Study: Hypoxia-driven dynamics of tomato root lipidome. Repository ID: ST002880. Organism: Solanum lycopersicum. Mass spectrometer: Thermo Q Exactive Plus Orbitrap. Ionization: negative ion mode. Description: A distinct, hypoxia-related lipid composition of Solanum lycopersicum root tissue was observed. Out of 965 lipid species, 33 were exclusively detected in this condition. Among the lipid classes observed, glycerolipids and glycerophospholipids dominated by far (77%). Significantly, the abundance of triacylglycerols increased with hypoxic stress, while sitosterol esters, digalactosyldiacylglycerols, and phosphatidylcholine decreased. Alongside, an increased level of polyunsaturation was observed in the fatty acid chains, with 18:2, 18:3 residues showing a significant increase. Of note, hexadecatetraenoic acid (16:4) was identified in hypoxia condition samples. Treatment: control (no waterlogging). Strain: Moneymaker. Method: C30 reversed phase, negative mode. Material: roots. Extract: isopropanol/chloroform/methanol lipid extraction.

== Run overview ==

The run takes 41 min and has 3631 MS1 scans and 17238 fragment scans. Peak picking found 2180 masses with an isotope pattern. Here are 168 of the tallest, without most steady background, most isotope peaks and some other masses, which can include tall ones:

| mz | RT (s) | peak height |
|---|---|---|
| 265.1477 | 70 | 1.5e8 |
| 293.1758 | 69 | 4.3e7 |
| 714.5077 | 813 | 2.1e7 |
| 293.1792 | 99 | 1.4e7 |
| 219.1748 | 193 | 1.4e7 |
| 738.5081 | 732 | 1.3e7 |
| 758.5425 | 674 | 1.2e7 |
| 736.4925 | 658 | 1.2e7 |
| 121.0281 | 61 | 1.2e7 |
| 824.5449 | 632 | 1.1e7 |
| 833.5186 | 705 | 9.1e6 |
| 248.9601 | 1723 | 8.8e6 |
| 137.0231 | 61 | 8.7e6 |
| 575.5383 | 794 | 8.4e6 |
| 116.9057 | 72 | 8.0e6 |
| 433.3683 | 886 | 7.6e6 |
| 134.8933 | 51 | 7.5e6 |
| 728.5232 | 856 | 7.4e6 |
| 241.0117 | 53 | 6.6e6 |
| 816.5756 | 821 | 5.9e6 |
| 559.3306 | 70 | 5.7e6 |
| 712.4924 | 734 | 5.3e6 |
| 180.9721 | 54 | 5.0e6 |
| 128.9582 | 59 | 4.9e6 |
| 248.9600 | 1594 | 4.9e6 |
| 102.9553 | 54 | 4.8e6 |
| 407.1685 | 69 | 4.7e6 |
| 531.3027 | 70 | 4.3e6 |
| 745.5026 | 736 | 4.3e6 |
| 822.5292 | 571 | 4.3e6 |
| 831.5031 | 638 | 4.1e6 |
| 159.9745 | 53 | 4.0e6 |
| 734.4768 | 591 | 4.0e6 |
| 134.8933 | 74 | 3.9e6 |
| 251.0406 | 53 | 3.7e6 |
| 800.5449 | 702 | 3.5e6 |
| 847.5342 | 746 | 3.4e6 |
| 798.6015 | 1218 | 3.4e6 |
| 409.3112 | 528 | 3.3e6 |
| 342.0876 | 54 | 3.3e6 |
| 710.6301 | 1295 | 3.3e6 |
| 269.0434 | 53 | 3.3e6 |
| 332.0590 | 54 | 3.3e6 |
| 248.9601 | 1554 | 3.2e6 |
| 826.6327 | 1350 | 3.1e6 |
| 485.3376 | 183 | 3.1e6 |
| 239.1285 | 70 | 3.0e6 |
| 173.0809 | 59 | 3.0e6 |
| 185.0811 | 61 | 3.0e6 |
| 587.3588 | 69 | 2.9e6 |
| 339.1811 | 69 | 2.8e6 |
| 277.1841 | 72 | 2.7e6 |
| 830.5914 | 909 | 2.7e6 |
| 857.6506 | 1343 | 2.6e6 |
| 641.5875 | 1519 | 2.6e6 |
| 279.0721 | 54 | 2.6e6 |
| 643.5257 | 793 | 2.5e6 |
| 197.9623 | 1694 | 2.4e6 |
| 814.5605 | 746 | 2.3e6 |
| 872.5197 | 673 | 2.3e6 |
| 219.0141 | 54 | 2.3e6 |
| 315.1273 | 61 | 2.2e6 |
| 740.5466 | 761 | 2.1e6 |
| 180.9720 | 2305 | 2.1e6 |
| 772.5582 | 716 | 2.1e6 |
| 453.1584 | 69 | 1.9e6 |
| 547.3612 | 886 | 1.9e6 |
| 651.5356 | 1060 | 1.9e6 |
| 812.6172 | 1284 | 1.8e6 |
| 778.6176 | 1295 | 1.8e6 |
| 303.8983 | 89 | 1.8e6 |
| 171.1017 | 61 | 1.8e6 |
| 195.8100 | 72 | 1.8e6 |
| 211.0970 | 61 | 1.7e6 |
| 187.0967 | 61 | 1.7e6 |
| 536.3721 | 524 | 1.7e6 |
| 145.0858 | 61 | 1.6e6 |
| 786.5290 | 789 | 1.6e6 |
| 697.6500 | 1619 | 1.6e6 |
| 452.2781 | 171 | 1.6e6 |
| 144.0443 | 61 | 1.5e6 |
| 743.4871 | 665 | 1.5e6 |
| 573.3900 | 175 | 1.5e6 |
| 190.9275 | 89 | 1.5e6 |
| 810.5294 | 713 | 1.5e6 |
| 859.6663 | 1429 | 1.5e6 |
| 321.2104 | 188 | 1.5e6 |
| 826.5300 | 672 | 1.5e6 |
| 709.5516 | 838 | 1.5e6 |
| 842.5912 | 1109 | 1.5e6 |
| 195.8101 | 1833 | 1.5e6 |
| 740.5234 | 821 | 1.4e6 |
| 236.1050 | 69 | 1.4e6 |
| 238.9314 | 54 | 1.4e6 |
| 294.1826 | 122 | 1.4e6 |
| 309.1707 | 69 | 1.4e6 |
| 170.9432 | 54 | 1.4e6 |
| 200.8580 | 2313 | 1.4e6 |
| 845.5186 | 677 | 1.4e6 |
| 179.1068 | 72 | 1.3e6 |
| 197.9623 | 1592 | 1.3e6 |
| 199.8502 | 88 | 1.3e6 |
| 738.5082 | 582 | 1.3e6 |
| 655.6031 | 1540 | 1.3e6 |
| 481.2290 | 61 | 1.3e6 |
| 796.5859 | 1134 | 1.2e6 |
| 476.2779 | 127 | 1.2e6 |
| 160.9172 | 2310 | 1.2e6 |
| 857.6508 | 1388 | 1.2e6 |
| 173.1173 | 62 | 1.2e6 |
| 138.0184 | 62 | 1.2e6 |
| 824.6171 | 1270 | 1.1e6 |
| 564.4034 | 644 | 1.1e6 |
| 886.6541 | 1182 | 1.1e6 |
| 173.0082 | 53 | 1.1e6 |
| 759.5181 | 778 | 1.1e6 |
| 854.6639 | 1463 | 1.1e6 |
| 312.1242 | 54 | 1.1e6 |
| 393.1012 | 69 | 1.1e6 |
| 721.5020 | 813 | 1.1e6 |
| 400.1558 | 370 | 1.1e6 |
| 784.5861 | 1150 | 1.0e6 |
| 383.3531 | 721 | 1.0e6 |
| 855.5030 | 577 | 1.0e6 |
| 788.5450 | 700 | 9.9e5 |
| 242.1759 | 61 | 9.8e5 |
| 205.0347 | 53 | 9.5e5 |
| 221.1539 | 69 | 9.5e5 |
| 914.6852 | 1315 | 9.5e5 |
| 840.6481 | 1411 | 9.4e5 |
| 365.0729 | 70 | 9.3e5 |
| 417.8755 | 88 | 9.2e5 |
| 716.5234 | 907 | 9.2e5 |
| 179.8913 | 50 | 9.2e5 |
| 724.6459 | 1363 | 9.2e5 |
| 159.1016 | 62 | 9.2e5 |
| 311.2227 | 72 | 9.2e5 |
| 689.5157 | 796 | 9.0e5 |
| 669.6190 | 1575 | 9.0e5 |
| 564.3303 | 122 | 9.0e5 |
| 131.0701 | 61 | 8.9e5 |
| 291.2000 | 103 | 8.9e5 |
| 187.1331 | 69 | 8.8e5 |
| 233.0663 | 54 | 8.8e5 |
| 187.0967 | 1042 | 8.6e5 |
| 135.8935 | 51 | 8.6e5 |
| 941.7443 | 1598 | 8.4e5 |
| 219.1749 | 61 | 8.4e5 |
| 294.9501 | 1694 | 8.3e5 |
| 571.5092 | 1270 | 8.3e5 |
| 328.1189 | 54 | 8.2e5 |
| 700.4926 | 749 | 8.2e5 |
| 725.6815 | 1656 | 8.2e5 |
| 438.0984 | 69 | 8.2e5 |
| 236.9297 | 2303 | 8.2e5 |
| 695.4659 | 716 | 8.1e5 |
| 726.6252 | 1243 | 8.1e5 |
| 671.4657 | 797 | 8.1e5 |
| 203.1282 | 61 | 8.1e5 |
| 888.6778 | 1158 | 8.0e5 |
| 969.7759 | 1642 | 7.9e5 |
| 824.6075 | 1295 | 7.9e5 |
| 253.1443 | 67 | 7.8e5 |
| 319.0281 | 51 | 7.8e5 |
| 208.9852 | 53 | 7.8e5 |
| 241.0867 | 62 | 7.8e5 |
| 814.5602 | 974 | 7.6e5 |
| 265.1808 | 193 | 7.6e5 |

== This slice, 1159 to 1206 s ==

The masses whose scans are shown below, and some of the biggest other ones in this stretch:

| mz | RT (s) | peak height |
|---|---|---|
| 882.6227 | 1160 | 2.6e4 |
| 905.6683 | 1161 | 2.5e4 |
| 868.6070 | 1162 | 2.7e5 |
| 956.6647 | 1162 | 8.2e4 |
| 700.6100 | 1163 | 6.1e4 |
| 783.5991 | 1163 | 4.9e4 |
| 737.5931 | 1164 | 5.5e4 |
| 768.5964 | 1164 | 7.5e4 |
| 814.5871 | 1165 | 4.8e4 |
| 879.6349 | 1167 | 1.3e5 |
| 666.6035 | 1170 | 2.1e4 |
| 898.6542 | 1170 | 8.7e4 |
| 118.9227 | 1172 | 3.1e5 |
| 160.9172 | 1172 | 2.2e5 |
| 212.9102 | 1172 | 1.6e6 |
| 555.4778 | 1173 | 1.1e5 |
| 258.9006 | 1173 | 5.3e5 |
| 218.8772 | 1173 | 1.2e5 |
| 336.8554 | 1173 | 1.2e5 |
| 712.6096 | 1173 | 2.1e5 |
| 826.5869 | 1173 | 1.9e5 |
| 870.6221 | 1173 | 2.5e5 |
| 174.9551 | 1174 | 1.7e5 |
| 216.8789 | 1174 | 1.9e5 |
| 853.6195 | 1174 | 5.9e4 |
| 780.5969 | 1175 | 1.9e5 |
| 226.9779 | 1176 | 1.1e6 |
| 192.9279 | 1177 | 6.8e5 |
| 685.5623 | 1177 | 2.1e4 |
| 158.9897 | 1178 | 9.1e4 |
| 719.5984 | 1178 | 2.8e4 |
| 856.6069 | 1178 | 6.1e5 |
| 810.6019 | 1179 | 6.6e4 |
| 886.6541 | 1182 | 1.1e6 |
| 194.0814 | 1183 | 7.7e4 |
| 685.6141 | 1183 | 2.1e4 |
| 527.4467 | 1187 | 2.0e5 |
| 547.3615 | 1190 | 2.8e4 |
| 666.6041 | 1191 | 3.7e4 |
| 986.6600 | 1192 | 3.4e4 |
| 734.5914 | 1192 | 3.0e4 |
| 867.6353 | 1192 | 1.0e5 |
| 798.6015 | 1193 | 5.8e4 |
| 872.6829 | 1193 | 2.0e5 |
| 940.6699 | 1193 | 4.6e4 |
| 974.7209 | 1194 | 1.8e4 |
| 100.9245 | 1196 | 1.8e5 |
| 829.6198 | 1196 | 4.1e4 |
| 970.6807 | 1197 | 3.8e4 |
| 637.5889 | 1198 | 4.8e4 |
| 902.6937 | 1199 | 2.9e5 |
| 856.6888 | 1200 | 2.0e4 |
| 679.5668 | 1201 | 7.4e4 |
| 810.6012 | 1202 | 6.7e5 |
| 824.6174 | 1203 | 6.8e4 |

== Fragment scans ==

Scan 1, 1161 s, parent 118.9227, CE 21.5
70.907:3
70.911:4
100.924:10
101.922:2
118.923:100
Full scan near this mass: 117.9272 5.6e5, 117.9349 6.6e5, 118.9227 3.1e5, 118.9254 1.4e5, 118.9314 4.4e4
Reads as inorganic or metal-containing ion. The spectrum may be mixed.

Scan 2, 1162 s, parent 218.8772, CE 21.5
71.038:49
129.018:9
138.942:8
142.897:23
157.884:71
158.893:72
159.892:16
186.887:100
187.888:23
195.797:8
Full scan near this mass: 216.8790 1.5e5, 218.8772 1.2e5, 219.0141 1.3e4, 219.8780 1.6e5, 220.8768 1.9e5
Reads as inorganic or metal-containing ion.

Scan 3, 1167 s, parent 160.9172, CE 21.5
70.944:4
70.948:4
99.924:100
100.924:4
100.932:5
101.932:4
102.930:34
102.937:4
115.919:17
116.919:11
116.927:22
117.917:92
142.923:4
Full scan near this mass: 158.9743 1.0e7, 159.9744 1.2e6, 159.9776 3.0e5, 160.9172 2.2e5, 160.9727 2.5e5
Reads as inorganic or metal-containing ion. The spectrum may be mixed.

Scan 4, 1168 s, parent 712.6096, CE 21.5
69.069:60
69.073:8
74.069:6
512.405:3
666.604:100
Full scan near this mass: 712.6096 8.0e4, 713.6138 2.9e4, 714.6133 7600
Ion formula C42H82NO7-; adduct and structure open.
Assigned peaks: 666.604 C41H80NO5- (loss of CH2O2)

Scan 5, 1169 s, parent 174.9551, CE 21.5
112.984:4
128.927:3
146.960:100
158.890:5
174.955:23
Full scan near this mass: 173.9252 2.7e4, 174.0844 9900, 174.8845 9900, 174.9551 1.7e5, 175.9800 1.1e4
Best ion formula, uncertain: C4ClN2O4-.
Candidates for C4HClN2O4 [M-H]-, with the chance of each: 1-chloro-1,3-diazinane-2,4,5,6-tetrone, O=C1NC(=O)N(Cl)C(=O)C1=O 0.13; O=C1NC(=O)C(=O)N(Cl)C1=O (in silico) 0.03; none of these 0.84
Assigned peaks: 146.960 C3ClN2O3- (loss of CO); 174.955 C4ClN2O4- (precursor)

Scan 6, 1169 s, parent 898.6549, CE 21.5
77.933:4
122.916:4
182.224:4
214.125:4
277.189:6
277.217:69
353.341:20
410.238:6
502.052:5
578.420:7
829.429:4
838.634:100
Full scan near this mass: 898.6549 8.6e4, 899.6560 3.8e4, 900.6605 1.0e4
PC 18:3_23:0, C49H92NO8P, [M+HCOO]-; phosphatidylcholine by its class-specific fragments.
Assigned peaks: 277.217 C18H29O2-; 353.341 C23H45O2-; 578.420 C30H61NO7P-; 838.634 C48H89NO8P- (loss of C2H4O2)

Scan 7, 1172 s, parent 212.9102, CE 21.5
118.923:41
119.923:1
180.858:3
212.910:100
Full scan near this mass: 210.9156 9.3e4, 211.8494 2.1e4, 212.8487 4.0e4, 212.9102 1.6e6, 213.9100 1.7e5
Reads as inorganic or metal-containing ion.

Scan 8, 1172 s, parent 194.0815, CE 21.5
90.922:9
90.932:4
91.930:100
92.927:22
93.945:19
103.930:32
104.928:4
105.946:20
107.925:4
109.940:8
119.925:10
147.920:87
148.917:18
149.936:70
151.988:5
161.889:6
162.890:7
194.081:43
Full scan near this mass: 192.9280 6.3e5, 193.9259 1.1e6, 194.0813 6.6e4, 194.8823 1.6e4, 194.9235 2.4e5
Reads as inorganic or metal-containing ion. The spectrum may be mixed.

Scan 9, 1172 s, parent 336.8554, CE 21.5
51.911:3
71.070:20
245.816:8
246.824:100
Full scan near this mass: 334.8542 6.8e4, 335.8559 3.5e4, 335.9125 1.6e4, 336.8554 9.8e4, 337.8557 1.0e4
Reads as inorganic or metal-containing ion. A better scan would help confirm this.

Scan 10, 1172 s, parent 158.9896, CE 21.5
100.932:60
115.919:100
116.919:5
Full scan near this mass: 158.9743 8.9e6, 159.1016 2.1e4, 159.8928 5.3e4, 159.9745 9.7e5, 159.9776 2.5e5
Reads as inorganic or metal-containing ion. The spectrum may be mixed.

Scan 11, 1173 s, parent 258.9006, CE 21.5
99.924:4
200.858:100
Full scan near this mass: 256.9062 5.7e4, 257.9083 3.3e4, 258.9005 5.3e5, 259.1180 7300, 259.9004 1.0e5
Reads as inorganic or metal-containing ion. A better scan would help confirm this.

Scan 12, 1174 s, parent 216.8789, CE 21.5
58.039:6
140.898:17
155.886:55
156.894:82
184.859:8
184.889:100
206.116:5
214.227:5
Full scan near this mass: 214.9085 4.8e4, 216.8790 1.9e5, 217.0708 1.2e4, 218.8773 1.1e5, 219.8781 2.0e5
Reads as inorganic or metal-containing ion.

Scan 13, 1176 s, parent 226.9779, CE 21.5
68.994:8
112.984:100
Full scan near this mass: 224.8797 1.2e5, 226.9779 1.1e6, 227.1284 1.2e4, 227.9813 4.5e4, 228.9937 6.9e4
Reads as inorganic or metal-containing ion. A better scan would help confirm this.

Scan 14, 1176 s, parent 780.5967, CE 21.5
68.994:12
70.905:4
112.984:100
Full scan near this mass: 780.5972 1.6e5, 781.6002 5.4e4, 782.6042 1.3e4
Best ion formula, uncertain: C43H83NNaO9-. This ion alone may not settle the call. Some main peaks are unassigned, so the spectrum may be mixed.

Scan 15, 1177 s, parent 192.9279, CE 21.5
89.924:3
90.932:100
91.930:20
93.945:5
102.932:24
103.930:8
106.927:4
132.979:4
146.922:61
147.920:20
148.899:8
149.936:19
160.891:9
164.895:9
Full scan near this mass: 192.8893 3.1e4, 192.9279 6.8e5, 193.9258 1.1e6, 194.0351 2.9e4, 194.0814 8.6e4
Reads as inorganic or metal-containing ion.

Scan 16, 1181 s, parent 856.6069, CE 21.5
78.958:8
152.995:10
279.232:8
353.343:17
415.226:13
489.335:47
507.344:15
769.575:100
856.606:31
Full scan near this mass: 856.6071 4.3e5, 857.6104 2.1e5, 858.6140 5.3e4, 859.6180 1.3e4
Ion formula C47H87NO10P-; adduct and structure open.
Assigned peaks: 152.995 C3H6O5P-; 279.232 C18H31O2-; 353.343 C23H45O2-; 415.226 C21H36O6P-; 489.335 C26H50O6P-; 507.344 C26H52O7P-; 769.575 C44H82O8P- (loss of C3H5NO2); 856.606 C47H87NO10P- (precursor)

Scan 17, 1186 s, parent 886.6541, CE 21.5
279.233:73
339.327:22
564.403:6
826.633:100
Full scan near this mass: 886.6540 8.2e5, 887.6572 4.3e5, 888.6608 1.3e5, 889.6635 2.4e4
PC 18:2_22:0, C48H92NO8P, [M+HCOO]-; phosphatidylcholine by its class-specific fragments.
Assigned peaks: 279.233 C18H31O2-; 339.327 C22H43O2-; 564.403 C29H59NO7P-; 826.633 C47H89NO8P- (loss of C2H4O2)

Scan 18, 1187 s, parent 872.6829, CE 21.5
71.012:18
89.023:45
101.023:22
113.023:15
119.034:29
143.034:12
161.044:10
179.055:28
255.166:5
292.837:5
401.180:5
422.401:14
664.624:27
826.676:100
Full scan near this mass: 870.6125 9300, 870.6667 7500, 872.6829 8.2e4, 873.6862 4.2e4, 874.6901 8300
Ion formula C49H94NO11-; adduct and structure open.
Assigned peaks: 179.055 C6H11O6-; 401.180 C19H29O9-; 422.401 C27H52NO2-; 664.624 C42H82NO4-; 826.676 C48H92NO9- (loss of CH2O2)

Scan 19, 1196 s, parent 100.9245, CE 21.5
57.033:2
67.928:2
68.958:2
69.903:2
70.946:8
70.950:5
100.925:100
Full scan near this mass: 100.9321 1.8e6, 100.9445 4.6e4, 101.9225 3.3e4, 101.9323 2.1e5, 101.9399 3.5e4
Reads as inorganic or metal-containing ion. The spectrum may be mixed.

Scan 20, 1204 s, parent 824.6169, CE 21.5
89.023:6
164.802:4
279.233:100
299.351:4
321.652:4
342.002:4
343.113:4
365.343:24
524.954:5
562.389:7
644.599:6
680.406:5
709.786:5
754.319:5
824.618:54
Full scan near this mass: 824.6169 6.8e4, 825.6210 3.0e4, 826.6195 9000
C47H87NO8P-; most likely C47H88NO8P as [M-H]-. No structure assigned.
Assigned peaks: 279.233 C18H31O2-; 644.599 C42H78NO3- (loss of C5H9O5P); 824.618 C47H87NO8P- (precursor)

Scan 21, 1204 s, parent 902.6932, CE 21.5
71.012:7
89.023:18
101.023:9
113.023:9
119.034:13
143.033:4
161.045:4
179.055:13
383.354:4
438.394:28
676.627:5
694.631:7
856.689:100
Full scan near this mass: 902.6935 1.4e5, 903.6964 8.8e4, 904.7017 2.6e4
Ion formula C50H96NO12-; adduct and structure open.
Assigned peaks: 179.055 C6H11O6-; 438.394 C27H52NO3-; 856.689 C49H94NO10- (loss of CH2O2)

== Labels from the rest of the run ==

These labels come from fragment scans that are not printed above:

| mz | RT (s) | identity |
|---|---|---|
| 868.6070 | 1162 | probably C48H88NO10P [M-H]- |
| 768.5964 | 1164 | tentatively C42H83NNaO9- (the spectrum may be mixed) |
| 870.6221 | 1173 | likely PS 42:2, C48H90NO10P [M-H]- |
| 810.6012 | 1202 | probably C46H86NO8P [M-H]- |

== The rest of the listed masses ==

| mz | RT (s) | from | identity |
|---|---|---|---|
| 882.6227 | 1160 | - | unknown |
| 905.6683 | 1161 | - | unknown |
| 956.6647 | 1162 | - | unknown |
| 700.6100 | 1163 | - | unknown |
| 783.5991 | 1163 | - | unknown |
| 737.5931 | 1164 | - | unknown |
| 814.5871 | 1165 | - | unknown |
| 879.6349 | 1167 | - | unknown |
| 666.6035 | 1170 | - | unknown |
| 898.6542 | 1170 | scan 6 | PC 18:3_23:0, C49H92NO8P [M+HCOO]- |
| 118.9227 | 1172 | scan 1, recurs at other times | probably an inorganic or metal-containing ion (perhaps background, or a peak's tail) |
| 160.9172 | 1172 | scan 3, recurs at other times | probably an inorganic or metal-containing ion (perhaps background, or a peak's tail) |
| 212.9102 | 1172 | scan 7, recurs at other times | probably an inorganic or metal-containing ion (perhaps background, or a peak's tail) |
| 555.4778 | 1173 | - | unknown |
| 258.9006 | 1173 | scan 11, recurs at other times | probably an inorganic or metal-containing ion (perhaps background, or a peak's tail) |
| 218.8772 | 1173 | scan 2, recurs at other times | probably an inorganic or metal-containing ion (perhaps background, or a peak's tail) |
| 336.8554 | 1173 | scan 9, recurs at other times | probably an inorganic or metal-containing ion (perhaps background, or a peak's tail) |
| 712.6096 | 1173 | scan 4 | C42H82NO7- |
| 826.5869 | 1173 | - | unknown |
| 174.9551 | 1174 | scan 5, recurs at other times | tentatively C4ClN2O4- (perhaps background, or a peak's tail) |
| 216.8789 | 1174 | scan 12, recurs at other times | probably an inorganic or metal-containing ion (perhaps background, or a peak's tail) |
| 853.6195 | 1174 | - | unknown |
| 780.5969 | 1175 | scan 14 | tentatively C43H83NNaO9- (the spectrum may be mixed) |
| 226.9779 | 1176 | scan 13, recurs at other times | probably an inorganic or metal-containing ion (perhaps background, or a peak's tail) |
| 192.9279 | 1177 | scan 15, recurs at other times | probably an inorganic or metal-containing ion (perhaps background, or a peak's tail) |
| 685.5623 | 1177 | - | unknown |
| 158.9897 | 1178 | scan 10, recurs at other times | probably an inorganic or metal-containing ion (perhaps background, or a peak's tail) |
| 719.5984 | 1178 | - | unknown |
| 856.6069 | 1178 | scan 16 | C47H87NO10P- |
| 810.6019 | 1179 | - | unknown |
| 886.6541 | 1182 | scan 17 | PC 18:2_22:0, C48H92NO8P [M+HCOO]- |
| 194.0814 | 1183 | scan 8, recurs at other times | probably an inorganic or metal-containing ion (perhaps background, or a peak's tail) |
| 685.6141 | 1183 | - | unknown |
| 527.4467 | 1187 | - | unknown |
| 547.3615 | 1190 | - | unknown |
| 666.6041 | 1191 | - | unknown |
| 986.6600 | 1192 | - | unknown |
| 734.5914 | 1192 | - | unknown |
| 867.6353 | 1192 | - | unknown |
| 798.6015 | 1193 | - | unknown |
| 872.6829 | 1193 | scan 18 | C49H94NO11- |
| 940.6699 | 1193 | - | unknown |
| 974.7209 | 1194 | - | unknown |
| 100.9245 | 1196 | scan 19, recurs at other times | probably an inorganic or metal-containing ion (perhaps background, or a peak's tail) |
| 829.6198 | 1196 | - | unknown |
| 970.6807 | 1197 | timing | probably [M+HCOO+HCOONa]- of the molecule that gives 902.6937 (C49H95NO10) |
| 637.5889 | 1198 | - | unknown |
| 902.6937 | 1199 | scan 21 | C50H96NO12-, which with 856.6888 and 970.6807 fits [M+HCOO]- of C49H95NO10 |
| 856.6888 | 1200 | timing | probably [M-H]- of the molecule that gives 902.6937 (C49H95NO10) |
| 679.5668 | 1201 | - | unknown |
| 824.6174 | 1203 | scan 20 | probably C47H88NO8P [M-H]- |

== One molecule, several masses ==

- At 1199 s, 3 masses probably come from one molecule, C49H95NO10: 902.6937 [M+HCOO]-, 856.6888 [M-H]- and 970.6807 [M+HCOO+HCOONa]-.